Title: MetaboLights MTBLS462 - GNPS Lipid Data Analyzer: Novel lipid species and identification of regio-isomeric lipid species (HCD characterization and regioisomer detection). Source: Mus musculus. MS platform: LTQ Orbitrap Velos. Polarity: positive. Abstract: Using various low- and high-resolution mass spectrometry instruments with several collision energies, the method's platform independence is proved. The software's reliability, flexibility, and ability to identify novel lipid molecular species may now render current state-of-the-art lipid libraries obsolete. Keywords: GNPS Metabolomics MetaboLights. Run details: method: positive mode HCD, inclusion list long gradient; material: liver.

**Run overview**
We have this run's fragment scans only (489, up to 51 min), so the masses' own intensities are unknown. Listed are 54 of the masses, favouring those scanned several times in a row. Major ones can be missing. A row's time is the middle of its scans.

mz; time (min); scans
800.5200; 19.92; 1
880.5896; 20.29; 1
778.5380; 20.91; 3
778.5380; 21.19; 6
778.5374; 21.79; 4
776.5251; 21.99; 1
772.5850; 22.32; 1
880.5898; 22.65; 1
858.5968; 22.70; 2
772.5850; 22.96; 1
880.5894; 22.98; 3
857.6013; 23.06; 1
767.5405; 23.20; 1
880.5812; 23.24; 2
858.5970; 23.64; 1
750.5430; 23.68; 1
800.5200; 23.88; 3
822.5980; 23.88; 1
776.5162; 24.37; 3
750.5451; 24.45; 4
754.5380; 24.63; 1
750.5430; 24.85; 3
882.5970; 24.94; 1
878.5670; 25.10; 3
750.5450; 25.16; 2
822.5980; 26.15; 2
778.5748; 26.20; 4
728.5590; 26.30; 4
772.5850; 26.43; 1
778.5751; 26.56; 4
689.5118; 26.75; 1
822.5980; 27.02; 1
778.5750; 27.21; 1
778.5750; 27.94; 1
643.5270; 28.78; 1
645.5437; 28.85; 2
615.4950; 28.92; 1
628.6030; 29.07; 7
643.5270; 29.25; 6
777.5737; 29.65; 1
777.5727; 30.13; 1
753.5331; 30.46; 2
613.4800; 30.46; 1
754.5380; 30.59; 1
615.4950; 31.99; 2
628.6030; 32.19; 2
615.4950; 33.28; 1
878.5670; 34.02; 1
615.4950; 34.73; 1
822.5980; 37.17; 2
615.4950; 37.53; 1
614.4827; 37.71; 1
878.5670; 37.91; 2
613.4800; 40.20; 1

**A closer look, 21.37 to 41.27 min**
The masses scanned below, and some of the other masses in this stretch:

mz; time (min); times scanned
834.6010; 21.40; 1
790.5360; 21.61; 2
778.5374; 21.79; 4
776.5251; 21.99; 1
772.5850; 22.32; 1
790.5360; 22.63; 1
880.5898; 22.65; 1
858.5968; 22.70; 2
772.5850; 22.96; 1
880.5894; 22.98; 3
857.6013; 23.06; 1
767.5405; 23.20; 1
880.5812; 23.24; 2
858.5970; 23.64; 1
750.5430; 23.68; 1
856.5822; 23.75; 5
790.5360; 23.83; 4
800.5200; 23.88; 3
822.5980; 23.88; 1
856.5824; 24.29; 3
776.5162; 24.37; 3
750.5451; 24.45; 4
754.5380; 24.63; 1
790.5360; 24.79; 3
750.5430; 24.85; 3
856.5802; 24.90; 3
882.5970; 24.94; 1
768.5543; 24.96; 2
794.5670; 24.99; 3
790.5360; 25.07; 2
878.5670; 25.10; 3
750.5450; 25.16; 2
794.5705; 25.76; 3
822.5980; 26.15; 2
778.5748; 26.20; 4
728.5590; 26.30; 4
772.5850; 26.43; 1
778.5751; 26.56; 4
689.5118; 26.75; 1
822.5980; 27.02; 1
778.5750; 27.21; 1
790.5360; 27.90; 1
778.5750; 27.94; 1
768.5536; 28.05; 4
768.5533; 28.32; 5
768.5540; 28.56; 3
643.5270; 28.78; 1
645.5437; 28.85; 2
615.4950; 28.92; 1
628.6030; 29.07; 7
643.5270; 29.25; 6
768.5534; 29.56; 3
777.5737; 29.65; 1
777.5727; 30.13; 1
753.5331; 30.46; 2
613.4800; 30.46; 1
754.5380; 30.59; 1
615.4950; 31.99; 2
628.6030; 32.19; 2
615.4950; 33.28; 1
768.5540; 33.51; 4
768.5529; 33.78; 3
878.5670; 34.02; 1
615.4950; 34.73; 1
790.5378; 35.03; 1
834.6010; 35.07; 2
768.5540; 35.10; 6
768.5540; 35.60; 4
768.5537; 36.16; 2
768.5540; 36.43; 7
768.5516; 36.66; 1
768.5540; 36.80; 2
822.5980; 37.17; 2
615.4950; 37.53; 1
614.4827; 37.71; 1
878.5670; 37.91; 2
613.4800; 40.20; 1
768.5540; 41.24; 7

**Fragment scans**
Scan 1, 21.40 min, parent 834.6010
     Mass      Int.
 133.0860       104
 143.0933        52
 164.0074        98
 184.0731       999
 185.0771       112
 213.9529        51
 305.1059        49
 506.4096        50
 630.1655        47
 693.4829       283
C48H85NO8P+; most likely C48H84NO8P as [M+H]+. No structure assigned. (p = 0.98) Class: Glycerophospholipids.

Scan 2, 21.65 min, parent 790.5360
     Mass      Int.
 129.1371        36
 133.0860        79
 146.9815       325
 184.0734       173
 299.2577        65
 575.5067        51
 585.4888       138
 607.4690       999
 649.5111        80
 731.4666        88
Ion formula C43H78NNaO8P+; adduct and structure open. (p = 0.93) Class: Glycerophospholipids.

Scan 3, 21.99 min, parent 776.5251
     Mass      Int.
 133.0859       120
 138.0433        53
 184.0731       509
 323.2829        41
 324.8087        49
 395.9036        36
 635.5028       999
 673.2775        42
Ion formula C44H75NO8P+; adduct and structure open. (p = 0.95) Class: Glycerophospholipids.

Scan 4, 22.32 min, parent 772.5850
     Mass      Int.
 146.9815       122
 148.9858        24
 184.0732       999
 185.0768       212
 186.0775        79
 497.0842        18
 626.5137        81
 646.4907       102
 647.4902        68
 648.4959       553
Ion formula probably C43H83NO8P+.

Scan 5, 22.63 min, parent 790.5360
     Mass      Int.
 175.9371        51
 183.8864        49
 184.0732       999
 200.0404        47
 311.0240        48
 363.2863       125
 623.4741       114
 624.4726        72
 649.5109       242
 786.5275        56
Ion formula C45H77NO8P+; adduct and structure open. (p = 0.99) Class: Glycerophospholipids.

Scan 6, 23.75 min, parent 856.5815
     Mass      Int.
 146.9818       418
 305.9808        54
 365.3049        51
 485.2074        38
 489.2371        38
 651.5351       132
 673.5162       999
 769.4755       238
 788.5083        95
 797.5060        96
[M+Na]+ of PC 40:6, C48H84NO8P. (p = 0.94)

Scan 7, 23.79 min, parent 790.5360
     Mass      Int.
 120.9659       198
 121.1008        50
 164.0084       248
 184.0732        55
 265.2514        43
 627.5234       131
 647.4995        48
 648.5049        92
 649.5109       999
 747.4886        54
Ion formula C45H77NO8P+; adduct and structure open. (p = 0.98) Class: Glycerophospholipids.

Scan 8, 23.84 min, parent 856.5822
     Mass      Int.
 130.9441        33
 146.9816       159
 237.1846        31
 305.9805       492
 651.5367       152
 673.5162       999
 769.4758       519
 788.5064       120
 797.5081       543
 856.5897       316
[M+Na]+ of PC 40:6, C48H84NO8P. (p = 0.93)

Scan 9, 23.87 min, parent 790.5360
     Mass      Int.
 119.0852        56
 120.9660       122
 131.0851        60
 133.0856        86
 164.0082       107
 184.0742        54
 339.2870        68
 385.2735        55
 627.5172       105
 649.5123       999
Ion formula C45H77NO8P+; adduct and structure open. (p = 0.98) Class: Glycerophospholipids.

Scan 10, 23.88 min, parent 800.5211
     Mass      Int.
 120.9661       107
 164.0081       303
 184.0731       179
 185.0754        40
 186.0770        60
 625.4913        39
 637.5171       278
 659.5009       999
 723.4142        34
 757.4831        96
Ion formula C44H76NNaO8P+; adduct and structure open. (p = 0.95) Class: Glycerophospholipids.

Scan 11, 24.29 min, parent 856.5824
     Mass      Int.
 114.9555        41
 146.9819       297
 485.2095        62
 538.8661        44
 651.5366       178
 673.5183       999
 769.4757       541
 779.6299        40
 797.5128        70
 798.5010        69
[M+Na]+ of PC 40:6, C48H84NO8P. (p = 0.93)

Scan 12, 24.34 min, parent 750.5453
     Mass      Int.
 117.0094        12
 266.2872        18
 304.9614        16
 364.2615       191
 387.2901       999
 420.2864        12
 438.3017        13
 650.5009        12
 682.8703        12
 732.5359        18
Ion formula C43H77NO7P+; adduct and structure open. (p = 0.99) Class: Glycerophospholipids.

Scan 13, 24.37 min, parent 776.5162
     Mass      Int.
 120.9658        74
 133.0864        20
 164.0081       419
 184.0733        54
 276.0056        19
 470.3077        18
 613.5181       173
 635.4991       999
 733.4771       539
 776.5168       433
Ion formula C42H76NNaO8P+; adduct and structure open. (p = 0.96) Class: Glycerophospholipids.

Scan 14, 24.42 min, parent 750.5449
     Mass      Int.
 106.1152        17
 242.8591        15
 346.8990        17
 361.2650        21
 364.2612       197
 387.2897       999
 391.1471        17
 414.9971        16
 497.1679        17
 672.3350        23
Ion formula C43H77NO7P+; adduct and structure open. (p = 0.99) Class: Glycerophospholipids.

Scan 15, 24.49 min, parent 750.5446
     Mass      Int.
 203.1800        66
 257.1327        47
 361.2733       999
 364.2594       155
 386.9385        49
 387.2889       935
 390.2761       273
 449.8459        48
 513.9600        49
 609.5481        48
Ion formula C43H77NO7P+; adduct and structure open. (p = 0.99) Class: Glycerophospholipids.

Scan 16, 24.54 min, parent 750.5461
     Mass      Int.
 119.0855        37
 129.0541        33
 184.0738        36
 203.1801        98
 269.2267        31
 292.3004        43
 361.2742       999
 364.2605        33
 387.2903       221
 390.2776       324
Ion formula C43H77NO7P+; adduct and structure open. (p = 0.99) Class: Glycerophospholipids.

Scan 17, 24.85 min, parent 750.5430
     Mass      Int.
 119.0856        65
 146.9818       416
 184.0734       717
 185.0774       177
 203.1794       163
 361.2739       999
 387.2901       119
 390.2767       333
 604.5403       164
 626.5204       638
Ion formula C43H77NO7P+; adduct and structure open. (p = 1.00) Class: Glycerophospholipids.

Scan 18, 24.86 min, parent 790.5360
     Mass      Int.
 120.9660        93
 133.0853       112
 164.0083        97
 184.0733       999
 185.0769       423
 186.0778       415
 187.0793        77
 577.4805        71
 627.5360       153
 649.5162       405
Ion formula C43H78NNaO8P+; adduct and structure open. (p = 0.98) Class: Glycerophospholipids. This ion alone may not settle the call.

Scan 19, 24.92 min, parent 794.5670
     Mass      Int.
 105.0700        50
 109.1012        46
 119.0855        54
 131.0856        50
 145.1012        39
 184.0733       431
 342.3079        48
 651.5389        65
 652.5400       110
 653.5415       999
Ion formula C45H81NO8P+; adduct and structure open. (p = 0.97) Class: Glycerophospholipids.

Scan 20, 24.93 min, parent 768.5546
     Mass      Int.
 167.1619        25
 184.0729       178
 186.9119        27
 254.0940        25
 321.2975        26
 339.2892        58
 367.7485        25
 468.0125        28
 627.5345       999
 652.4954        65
Ion formula C43H79NO8P+; adduct and structure open. (p = 1.00) Class: Glycerophospholipids.

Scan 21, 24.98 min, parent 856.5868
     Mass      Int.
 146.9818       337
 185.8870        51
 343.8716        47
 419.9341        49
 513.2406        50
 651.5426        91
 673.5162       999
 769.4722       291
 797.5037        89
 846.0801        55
[M+Na]+ of PC 40:6, C48H84NO8P. (p = 0.92)

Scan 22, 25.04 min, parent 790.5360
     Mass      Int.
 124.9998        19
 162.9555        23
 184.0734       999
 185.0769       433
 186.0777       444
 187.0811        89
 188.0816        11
Ion formula C43H78NNaO8P+; adduct and structure open. (p = 0.97) Class: Glycerophospholipids. This ion alone may not settle the call.

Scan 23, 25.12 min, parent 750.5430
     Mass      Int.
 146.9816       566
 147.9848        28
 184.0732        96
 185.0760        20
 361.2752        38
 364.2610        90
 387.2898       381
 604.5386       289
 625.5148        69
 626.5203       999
Ion formula C43H77NO7P+; adduct and structure open. (p = 0.97) Class: Glycerophospholipids.

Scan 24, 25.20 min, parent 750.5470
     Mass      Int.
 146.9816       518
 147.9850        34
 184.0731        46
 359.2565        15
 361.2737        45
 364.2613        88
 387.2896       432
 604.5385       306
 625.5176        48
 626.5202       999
Ion formula C43H77NO7P+; adduct and structure open. (p = 0.97) Class: Glycerophospholipids.

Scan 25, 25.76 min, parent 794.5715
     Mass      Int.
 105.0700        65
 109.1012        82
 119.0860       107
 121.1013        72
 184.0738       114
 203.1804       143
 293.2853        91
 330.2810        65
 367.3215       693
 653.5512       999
Ion formula C45H81NO8P+; adduct and structure open. (p = 1.00) Class: Glycerophospholipids.

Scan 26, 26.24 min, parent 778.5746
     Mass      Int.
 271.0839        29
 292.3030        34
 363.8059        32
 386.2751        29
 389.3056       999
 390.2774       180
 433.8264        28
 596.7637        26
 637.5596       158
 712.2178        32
C45H81NO7P+; most likely C45H80NO7P as [M+H]+. No structure assigned. (p = 0.95) Class: Glycerophospholipids.

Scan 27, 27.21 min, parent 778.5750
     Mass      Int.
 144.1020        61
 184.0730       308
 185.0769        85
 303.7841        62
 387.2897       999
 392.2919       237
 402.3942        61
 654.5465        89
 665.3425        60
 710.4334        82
Ion formula C45H81NO7P+; adduct and structure open. (p = 0.97) Class: Glycerophospholipids.

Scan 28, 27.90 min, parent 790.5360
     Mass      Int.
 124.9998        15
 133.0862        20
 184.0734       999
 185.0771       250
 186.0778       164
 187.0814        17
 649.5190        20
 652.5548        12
Ion formula C43H78NNaO8P+; adduct and structure open. This ion alone may not settle the call. (p = 0.98)

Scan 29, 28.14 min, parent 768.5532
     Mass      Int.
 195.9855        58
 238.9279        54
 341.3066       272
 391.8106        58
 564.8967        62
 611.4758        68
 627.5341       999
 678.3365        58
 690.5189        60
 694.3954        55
Ion formula C43H79NO8P+; adduct and structure open. (p = 1.00) Class: Glycerophospholipids.

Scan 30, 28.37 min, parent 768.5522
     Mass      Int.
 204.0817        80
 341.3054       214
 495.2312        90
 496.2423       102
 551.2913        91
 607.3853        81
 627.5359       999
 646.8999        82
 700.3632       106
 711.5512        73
Ion formula C43H79NO8P+; adduct and structure open. (p = 1.00) Class: Glycerophospholipids.

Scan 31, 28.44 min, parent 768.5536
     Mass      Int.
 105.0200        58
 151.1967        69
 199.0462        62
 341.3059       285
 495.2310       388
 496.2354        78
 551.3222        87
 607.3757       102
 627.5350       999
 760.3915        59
Ion formula C43H79NO8P+; adduct and structure open. (p = 1.00) Class: Glycerophospholipids.

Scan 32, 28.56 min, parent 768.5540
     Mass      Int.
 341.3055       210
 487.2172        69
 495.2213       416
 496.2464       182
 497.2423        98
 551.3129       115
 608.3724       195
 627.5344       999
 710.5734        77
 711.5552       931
C43H79NO8P+; most likely C43H78NO8P as [M+H]+. No structure assigned. (p = 0.90)

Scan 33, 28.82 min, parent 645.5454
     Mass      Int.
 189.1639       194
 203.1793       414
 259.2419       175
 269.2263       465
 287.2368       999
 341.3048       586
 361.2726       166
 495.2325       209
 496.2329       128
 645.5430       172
C41H73O5+; most likely C41H72O5 as [M+H]+. No structure assigned. (p = 0.94) Class: Glycerolipids.

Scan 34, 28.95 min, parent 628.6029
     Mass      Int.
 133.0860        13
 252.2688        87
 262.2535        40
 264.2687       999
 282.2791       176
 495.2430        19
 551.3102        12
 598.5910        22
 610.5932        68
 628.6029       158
C42H78NO2+; most likely C42H79NO3 as [M+H-H2O]+. No structure assigned. (p = 0.96)

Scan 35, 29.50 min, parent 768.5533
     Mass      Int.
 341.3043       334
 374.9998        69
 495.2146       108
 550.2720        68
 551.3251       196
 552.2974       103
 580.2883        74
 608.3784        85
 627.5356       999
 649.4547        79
Ion formula C43H79NO8P+; adduct and structure open. (p = 1.00) Class: Glycerophospholipids.

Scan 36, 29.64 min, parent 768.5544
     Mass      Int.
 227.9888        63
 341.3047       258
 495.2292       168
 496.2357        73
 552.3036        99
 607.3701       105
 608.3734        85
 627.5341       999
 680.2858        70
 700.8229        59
Ion formula C43H79NO8P+; adduct and structure open. (p = 1.00) Class: Glycerophospholipids.

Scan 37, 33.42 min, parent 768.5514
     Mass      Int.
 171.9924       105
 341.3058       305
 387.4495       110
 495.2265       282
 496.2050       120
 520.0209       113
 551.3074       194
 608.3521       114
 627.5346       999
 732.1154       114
Ion formula C43H79NO8P+; adduct and structure open. (p = 0.96)

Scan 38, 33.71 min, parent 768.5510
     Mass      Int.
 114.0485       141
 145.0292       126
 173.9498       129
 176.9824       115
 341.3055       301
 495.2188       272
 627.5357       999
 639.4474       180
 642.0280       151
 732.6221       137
C43H79NO8P+; most likely C43H78NO8P as [M+H]+. No structure assigned. (p = 0.94)

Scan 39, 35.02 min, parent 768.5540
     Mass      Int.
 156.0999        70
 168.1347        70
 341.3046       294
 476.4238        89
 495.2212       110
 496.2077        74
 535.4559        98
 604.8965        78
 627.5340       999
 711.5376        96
Ion formula C43H79NO8P+; adduct and structure open. (p = 1.00) Class: Glycerophospholipids.

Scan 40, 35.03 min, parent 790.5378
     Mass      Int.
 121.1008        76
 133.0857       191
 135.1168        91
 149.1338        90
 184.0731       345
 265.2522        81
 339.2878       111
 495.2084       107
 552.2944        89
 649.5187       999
Ion formula C45H77NO8P+; adduct and structure open. (p = 1.00) Class: Glycerophospholipids.

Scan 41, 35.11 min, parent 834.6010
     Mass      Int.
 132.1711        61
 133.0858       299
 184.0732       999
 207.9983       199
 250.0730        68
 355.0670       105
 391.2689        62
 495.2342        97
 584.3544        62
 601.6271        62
[M+H]+ of PC 40:6, C48H84NO8P. (p = 0.98)

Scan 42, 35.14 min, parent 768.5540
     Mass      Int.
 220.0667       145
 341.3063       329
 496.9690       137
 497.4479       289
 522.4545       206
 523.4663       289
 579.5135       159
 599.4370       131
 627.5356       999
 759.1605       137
Ion formula C43H79NO8P+; adduct and structure open. (p = 1.00)

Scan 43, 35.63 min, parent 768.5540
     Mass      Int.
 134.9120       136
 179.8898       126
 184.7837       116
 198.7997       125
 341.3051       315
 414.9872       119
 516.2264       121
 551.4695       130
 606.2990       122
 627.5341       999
C43H79NO8P+; most likely C43H78NO8P as [M+H]+. No structure assigned. (p = 1.00) Class: Glycerophospholipids.

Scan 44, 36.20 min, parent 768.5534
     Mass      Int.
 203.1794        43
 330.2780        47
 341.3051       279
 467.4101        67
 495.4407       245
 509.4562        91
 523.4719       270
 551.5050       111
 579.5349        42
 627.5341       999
Ion formula C43H79NO8P+; adduct and structure open. (p = 1.00) Class: Glycerophospholipids.

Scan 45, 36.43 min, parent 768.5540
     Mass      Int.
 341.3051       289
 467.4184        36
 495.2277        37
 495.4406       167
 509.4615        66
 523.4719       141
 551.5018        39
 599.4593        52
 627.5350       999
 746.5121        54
Ion formula C43H79NO8P+; adduct and structure open. (p = 1.00) Class: Glycerophospholipids.

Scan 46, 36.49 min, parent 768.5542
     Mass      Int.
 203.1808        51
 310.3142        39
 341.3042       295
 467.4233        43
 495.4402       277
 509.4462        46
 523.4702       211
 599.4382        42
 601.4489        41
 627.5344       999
Ion formula C43H79NO8P+; adduct and structure open. (p = 1.00) Class: Glycerophospholipids.

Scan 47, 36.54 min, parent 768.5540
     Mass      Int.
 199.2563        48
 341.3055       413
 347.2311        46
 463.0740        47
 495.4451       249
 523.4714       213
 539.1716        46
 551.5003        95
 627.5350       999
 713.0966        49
Ion formula C43H79NO8P+; adduct and structure open. (p = 1.00) Class: Glycerophospholipids.

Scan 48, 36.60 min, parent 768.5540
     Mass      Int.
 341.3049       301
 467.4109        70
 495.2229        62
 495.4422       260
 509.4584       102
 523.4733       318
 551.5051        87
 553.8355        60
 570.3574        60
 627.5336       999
C43H79NO8P+; most likely C43H78NO8P as [M+H]+. No structure assigned. (p = 1.00)

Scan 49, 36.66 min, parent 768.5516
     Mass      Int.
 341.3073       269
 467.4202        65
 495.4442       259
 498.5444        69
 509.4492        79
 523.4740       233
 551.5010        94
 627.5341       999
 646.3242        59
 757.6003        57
C43H79NO8P+; most likely C43H78NO8P as [M+H]+. No structure assigned. (p = 1.00)

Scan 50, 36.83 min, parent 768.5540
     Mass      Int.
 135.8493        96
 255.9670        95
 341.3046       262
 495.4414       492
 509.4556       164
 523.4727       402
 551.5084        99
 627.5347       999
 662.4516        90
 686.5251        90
Ion formula C43H79NO8P+; adduct and structure open. (p = 0.98) Class: Glycerophospholipids.

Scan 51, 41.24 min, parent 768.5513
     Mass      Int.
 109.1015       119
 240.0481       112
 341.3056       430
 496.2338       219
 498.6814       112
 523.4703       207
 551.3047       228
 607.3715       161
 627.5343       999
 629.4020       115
Ion formula C43H79NO8P+; adduct and structure open. (p = 1.00) Class: Glycerophospholipids.

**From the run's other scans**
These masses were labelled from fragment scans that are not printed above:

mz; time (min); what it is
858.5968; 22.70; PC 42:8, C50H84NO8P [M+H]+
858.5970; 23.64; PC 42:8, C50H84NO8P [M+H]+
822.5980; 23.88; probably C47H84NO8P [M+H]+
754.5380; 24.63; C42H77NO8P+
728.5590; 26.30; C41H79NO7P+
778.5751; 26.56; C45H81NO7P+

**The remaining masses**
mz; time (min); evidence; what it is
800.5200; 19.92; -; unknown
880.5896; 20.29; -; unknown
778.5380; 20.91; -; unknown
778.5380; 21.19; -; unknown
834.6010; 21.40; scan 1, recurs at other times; probably C48H84NO8P [M+H]+ (perhaps background, or a peak's tail)
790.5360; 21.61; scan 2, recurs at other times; C43H78NNaO8P+ (perhaps background, or a peak's tail)
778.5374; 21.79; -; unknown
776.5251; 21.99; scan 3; C44H75NO8P+
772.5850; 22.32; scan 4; tentatively C43H83NO8P+
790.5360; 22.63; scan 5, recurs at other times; C45H77NO8P+ (perhaps background, or a peak's tail)
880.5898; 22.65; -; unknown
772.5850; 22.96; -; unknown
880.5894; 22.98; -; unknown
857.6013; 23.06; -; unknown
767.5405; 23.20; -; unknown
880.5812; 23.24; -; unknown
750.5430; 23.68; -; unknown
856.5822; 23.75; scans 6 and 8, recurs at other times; PC 40:6, C48H84NO8P [M+Na]+ (perhaps background, or a peak's tail)
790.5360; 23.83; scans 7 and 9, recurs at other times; C45H77NO8P+ (perhaps background, or a peak's tail)
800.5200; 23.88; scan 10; C44H76NNaO8P+
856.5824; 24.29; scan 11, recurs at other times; PC 40:6, C48H84NO8P [M+Na]+ (perhaps background, or a peak's tail)
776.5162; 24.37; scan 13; C42H76NNaO8P+
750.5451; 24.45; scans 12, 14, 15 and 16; C43H77NO7P+
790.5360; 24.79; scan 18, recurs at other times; probably C43H78NNaO8P+ (perhaps background, or a peak's tail)
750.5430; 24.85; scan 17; C43H77NO7P+
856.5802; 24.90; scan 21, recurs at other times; PC 40:6, C48H84NO8P [M+Na]+ (perhaps background, or a peak's tail)
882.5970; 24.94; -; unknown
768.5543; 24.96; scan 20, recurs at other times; C43H79NO8P+ (perhaps background, or a peak's tail)
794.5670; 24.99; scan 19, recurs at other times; C45H81NO8P+ (perhaps background, or a peak's tail)
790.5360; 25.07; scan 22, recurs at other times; probably C43H78NNaO8P+ (perhaps background, or a peak's tail)
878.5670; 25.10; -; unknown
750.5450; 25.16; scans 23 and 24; C43H77NO7P+
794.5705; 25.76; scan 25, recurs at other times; C45H81NO8P+ (perhaps background, or a peak's tail)
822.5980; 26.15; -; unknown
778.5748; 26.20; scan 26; probably C45H80NO7P [M+H]+
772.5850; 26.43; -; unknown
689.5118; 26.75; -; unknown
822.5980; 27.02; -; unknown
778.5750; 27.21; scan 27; C45H81NO7P+
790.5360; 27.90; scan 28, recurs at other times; probably C43H78NNaO8P+ (perhaps background, or a peak's tail)
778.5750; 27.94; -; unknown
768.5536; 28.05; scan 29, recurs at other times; C43H79NO8P+ (perhaps background, or a peak's tail)
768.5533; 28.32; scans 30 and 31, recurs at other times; C43H79NO8P+ (perhaps background, or a peak's tail)
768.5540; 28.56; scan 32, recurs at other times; probably C43H78NO8P [M+H]+ (perhaps background, or a peak's tail)
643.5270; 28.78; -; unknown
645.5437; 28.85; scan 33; probably C41H72O5 [M+H]+
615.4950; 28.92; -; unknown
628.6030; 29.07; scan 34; probably C42H79NO3 [M+H-H2O]+
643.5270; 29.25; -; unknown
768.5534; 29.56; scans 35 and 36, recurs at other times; C43H79NO8P+ (perhaps background, or a peak's tail)
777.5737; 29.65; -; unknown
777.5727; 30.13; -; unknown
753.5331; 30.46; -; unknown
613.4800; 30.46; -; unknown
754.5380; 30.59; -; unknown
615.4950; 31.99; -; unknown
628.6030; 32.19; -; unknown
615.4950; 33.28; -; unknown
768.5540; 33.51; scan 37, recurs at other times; C43H79NO8P+ (perhaps background, or a peak's tail)
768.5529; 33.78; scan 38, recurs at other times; probably C43H78NO8P [M+H]+ (perhaps background, or a peak's tail)
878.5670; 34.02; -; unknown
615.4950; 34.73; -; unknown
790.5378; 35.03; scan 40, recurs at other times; C45H77NO8P+ (perhaps background, or a peak's tail)
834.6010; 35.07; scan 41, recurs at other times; PC 40:6, C48H84NO8P [M+H]+ (perhaps background, or a peak's tail)
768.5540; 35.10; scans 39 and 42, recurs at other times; C43H79NO8P+ (perhaps background, or a peak's tail)
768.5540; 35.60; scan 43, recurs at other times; probably C43H78NO8P [M+H]+ (perhaps background, or a peak's tail)
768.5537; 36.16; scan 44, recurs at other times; C43H79NO8P+ (perhaps background, or a peak's tail)
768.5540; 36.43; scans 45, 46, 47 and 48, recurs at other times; probably C43H78NO8P [M+H]+ (perhaps background, or a peak's tail)
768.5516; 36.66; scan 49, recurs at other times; probably C43H78NO8P [M+H]+ (perhaps background, or a peak's tail)
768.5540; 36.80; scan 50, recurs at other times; C43H79NO8P+ (perhaps background, or a peak's tail)
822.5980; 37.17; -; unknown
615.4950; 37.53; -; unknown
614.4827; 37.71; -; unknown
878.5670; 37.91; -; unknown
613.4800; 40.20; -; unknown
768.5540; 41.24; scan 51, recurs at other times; C43H79NO8P+ (perhaps background, or a peak's tail)